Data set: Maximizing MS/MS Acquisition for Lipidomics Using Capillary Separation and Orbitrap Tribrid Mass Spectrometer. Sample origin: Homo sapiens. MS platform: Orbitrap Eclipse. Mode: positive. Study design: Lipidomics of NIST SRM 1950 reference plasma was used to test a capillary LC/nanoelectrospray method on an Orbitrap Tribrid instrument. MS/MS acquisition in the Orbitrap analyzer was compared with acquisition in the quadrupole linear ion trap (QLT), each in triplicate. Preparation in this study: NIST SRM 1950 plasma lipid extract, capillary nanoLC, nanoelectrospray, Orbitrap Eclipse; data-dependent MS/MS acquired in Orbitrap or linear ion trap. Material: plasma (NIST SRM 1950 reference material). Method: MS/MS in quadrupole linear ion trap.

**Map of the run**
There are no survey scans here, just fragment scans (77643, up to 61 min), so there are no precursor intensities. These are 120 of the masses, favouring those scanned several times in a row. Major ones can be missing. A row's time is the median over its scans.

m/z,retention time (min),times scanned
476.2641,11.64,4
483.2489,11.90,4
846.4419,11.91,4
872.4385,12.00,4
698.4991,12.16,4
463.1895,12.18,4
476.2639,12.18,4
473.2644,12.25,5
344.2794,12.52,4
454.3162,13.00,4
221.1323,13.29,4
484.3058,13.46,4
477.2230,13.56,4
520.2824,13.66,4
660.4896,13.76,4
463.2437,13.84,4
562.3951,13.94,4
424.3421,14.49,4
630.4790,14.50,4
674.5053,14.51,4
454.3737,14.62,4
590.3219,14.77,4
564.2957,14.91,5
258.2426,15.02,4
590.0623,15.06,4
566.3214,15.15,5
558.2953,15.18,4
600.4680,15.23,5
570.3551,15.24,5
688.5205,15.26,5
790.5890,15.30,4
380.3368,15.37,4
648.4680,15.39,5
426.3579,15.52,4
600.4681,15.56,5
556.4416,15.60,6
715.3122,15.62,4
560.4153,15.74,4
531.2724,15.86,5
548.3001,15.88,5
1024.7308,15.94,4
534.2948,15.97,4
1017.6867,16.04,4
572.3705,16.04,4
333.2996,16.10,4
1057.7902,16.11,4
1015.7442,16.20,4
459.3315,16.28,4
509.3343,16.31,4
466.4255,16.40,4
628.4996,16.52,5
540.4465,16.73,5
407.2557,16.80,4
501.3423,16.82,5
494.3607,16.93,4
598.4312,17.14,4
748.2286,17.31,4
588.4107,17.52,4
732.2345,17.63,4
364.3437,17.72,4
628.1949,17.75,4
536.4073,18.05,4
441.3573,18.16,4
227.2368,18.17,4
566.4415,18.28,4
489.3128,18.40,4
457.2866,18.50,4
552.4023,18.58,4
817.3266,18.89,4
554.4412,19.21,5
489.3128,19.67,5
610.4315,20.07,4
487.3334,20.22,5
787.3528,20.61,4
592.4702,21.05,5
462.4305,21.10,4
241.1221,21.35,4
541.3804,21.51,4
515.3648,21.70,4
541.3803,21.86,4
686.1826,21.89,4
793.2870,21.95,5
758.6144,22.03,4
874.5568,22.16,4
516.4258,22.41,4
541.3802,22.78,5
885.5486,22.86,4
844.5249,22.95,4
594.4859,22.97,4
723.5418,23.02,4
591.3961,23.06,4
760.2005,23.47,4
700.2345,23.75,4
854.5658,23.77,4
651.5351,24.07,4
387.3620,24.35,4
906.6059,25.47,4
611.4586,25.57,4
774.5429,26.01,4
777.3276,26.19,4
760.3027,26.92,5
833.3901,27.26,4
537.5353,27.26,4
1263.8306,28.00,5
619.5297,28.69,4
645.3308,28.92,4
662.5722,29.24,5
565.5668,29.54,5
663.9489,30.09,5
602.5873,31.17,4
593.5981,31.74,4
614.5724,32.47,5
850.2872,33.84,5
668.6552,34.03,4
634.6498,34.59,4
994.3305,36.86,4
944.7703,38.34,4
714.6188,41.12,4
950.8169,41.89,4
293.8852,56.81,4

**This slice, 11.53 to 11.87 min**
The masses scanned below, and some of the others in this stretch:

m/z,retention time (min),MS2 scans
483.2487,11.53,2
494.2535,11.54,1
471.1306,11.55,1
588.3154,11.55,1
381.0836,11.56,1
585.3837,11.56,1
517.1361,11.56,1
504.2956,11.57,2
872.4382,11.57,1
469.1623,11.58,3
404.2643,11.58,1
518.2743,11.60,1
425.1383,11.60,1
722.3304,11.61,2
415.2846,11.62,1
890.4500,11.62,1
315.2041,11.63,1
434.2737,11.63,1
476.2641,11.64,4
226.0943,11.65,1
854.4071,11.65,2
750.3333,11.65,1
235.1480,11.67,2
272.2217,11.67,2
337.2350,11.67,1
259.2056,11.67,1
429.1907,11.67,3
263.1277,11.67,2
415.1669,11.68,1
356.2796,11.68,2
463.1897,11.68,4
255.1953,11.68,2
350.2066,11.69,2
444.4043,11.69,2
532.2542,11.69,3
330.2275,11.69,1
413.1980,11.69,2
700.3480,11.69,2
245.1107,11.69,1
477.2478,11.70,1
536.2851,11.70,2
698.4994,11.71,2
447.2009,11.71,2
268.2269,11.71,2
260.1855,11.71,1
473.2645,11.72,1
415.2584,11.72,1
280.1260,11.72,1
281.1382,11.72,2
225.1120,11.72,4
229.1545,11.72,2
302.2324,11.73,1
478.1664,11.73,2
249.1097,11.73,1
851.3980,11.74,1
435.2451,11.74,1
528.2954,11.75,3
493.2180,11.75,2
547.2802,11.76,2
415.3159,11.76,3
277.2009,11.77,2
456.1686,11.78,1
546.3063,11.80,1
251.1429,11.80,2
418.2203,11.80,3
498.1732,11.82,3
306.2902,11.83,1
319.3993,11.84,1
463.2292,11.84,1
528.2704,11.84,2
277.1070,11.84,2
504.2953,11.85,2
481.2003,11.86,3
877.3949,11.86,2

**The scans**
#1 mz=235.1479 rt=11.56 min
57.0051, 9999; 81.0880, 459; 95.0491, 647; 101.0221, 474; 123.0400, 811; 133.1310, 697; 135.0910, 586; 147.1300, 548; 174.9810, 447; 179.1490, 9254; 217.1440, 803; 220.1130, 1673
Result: Unknown.

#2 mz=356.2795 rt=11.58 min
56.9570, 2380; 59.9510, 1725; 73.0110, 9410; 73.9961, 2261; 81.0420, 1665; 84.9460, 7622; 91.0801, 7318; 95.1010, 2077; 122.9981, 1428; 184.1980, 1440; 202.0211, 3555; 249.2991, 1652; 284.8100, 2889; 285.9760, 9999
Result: Ion formula probably C20H38NO4+. Another ion of the same compound would help confirm this. Some main peaks are unassigned, so the spectrum may be mixed.

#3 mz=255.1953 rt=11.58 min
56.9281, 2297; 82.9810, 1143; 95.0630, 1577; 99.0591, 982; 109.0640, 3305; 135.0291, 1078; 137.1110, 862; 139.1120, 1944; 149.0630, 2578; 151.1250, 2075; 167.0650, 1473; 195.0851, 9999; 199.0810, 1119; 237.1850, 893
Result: Ion formula probably C15H27O3+. Some main peaks are unassigned, so the spectrum may be mixed.

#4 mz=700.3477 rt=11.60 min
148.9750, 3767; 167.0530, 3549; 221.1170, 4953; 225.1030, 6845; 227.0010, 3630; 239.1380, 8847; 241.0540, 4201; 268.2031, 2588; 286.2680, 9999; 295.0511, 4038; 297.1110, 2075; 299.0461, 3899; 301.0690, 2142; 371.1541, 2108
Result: Unknown.

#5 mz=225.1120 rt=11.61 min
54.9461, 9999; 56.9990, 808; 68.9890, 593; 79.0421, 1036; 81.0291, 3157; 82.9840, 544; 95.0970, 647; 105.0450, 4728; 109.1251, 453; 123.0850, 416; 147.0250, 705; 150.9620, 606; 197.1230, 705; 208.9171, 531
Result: Composition C12H17O4+; not identified further. A better scan would help confirm this.

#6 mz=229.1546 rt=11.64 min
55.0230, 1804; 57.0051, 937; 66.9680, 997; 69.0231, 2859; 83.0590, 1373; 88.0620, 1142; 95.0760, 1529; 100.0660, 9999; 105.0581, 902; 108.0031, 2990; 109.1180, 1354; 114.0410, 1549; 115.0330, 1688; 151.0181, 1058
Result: Ion formula probably C11H21N2O3+. A better scan would help confirm this. Some main peaks are unassigned, so the spectrum may be mixed.

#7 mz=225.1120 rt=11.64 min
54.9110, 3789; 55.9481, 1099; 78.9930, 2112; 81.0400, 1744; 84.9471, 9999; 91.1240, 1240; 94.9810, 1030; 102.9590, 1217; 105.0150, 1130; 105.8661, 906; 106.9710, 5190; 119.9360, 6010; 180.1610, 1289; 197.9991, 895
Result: Composition C12H17O4+; not identified further. A better scan would help confirm this. Some main peaks are unassigned, so the spectrum may be mixed.

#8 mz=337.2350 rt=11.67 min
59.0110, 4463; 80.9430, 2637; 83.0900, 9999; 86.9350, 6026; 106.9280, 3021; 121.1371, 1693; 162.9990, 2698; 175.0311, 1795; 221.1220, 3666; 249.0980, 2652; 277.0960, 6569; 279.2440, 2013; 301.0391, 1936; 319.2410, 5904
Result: Ion formula probably C18H34NaO4+.

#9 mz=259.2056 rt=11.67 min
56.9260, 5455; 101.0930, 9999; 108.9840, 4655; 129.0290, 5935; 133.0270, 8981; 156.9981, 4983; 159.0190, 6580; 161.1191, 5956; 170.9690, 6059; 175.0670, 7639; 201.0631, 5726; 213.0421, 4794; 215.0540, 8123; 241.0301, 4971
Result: Ion formula probably C18H27O+. Some main peaks are unassigned, so the spectrum may be mixed.

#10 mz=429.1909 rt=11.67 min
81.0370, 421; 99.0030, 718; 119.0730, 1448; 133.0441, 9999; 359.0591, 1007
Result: Ion formula probably C24H29O7+. Another ion of the same compound would help confirm this. Some main peaks are unassigned, so the spectrum may be mixed.

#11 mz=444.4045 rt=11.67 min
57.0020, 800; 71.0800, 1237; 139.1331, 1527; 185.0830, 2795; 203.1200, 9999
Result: Composition C26H54NO4+; not identified further. A better scan would help confirm this. Some main peaks are unassigned, so the spectrum may be mixed.

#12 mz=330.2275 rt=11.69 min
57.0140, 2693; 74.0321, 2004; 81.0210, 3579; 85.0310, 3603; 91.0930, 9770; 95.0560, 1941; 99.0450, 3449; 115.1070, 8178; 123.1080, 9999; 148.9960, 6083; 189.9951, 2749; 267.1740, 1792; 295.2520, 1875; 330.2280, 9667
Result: Ion formula probably C17H32NO5+. A better scan would help confirm this. Some main peaks are unassigned, so the spectrum may be mixed.

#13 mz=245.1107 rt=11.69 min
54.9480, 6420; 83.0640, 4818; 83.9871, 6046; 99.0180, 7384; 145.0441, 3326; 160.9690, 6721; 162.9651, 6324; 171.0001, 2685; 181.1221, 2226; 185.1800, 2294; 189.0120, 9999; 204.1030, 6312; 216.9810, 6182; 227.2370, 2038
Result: No confident match or formula.

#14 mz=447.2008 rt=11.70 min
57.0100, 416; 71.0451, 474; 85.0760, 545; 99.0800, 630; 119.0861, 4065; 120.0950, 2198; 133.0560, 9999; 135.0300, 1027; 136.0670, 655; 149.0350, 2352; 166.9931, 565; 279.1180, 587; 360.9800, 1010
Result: Ion formula probably C24H31O8+. A better scan would help confirm this. Some main peaks are unassigned, so the spectrum may be mixed.

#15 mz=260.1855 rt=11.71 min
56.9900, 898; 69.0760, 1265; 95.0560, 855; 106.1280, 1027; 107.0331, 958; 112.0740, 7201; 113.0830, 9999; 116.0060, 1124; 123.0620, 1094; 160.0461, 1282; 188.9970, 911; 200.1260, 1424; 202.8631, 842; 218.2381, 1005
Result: Ion formula probably C13H26NO4+.

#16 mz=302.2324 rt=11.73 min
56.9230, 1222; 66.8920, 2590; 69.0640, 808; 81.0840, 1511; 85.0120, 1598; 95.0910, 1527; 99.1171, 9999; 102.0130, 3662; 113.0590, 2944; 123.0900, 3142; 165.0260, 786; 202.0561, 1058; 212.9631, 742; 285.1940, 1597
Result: Ion formula probably C16H32NO4+.

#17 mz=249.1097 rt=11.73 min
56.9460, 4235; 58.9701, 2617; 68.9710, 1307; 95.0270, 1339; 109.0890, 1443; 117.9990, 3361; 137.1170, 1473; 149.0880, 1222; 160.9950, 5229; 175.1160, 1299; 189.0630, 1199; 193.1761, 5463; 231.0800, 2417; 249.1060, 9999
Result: Unknown.

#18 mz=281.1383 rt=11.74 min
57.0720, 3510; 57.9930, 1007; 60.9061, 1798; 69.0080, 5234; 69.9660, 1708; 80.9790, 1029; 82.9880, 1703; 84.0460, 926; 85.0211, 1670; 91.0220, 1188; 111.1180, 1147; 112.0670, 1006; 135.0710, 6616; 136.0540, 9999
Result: Composition C15H21O5+; not identified further. A better scan would help confirm this. Some main peaks are unassigned, so the spectrum may be mixed.

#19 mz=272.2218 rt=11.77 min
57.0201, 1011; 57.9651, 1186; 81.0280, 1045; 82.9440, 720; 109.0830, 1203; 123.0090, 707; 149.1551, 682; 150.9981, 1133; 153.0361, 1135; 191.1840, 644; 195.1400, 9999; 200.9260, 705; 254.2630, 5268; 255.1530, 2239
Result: Ion formula probably C15H30NO3+. Some main peaks are unassigned, so the spectrum may be mixed.

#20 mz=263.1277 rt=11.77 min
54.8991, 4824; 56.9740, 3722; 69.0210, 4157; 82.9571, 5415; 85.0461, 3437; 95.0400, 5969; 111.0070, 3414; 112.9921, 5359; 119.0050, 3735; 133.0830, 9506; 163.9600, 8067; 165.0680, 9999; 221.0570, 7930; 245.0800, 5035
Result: Not annotated.

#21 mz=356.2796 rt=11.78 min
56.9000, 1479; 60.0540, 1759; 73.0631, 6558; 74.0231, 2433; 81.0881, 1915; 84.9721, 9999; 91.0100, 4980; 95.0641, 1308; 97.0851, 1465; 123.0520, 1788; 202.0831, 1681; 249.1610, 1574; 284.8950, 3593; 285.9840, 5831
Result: Ion formula probably C20H38NO4+. Some main peaks are unassigned, so the spectrum may be mixed.

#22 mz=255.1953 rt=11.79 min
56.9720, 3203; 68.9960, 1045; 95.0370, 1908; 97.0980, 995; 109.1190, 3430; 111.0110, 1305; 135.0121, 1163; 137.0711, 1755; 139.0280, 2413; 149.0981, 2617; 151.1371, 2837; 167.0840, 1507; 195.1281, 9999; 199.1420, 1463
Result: Ion formula probably C15H27O3+. A better scan would help confirm this. Some main peaks are unassigned, so the spectrum may be mixed.

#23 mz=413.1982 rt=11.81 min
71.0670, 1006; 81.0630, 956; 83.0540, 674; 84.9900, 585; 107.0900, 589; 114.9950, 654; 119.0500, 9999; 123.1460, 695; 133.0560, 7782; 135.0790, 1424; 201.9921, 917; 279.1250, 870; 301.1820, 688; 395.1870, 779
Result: Ion formula probably C22H26FN4O3+.
Peak assignments: 395.1870 C22H24FN4O2+ (H2O lost) | 301.1820 C17H22FN4+ | 279.1250 C13H16FN4O2+ | 119.0500 C5H8FO2+

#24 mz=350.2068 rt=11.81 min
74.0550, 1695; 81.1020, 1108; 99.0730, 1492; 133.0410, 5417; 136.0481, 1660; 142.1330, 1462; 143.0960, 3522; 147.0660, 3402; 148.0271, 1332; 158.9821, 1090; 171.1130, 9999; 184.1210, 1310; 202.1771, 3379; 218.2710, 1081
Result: No annotation.

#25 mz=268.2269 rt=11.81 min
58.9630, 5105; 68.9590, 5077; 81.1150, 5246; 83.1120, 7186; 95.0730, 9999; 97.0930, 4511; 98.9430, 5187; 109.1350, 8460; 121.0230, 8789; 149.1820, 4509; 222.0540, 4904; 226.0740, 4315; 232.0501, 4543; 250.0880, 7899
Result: Composition C16H30NO2+; not identified further. Some main peaks are unassigned, so the spectrum may be mixed.

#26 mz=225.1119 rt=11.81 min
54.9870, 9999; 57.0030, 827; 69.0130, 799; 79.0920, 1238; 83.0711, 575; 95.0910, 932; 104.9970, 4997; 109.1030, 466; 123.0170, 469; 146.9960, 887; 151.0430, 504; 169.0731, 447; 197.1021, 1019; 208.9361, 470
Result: Composition C12H17O4+; not identified further. A better scan would help confirm this.

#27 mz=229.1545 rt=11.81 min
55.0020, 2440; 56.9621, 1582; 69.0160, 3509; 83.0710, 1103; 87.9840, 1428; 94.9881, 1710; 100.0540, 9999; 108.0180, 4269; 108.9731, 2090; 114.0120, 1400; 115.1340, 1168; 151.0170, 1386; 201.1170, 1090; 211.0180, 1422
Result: Ion formula probably C11H21N2O3+. A better scan would help confirm this. Some main peaks are unassigned, so the spectrum may be mixed.

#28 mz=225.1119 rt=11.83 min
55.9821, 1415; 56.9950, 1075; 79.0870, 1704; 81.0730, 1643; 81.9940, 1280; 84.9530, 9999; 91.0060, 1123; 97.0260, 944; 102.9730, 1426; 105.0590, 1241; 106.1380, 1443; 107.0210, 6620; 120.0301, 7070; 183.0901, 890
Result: Composition C12H17O4+; not identified further. A better scan would help confirm this. Some main peaks are unassigned, so the spectrum may be mixed.

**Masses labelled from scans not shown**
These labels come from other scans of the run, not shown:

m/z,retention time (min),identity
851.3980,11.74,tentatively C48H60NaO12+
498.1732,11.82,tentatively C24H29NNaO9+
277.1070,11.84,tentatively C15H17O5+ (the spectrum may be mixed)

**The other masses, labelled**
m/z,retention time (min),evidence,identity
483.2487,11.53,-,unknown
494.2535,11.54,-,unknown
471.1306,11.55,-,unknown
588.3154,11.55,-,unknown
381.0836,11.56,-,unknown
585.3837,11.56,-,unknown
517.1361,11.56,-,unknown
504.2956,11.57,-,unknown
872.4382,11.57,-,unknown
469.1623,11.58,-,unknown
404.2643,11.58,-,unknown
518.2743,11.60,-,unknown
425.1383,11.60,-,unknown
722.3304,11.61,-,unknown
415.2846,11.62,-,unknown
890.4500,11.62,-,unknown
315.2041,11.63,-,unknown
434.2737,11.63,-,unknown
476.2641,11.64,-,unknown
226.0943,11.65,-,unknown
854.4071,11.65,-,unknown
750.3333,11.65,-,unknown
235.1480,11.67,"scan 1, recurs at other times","unknown (perhaps background, or a peak's tail)"
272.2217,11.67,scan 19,tentatively C15H30NO3+ (the spectrum may be mixed)
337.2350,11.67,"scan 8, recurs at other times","tentatively C18H34NaO4+ (perhaps background, or a peak's tail)"
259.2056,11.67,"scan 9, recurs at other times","tentatively C18H27O+ (the spectrum may be mixed) (perhaps background, or a peak's tail)"
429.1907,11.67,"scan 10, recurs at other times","tentatively C24H29O7+ (the spectrum may be mixed) (perhaps background, or a peak's tail)"
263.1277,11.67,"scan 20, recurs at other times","unknown (perhaps background, or a peak's tail)"
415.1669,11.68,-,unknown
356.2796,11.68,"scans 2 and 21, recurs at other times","tentatively C20H38NO4+ (the spectrum may be mixed) (perhaps background, or a peak's tail)"
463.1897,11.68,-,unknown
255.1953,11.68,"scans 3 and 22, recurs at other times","tentatively C15H27O3+ (the spectrum may be mixed) (perhaps background, or a peak's tail)"
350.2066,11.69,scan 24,unknown
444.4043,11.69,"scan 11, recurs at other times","probably C26H54NO4+ (the spectrum may be mixed) (perhaps background, or a peak's tail)"
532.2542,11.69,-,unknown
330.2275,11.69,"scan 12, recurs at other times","tentatively C17H32NO5+ (the spectrum may be mixed) (perhaps background, or a peak's tail)"
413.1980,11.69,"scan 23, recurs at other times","tentatively C22H26FN4O3+ (perhaps background, or a peak's tail)"
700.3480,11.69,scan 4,unknown
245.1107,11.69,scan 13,unknown
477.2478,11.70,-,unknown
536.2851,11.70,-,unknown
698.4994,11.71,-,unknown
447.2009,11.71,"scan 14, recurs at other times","tentatively C24H31O8+ (the spectrum may be mixed) (perhaps background, or a peak's tail)"
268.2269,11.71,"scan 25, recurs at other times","probably C16H30NO2+ (the spectrum may be mixed) (perhaps background, or a peak's tail)"
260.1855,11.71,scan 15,tentatively C13H26NO4+
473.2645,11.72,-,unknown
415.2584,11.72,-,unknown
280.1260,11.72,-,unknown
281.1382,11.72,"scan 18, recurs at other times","probably C15H21O5+ (the spectrum may be mixed) (perhaps background, or a peak's tail)"
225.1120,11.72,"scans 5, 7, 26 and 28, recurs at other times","probably C12H17O4+ (perhaps background, or a peak's tail)"
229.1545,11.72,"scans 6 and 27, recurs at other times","tentatively C11H21N2O3+ (the spectrum may be mixed) (perhaps background, or a peak's tail)"
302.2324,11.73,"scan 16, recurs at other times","tentatively C16H32NO4+ (perhaps background, or a peak's tail)"
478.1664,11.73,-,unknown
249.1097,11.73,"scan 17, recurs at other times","unknown (perhaps background, or a peak's tail)"
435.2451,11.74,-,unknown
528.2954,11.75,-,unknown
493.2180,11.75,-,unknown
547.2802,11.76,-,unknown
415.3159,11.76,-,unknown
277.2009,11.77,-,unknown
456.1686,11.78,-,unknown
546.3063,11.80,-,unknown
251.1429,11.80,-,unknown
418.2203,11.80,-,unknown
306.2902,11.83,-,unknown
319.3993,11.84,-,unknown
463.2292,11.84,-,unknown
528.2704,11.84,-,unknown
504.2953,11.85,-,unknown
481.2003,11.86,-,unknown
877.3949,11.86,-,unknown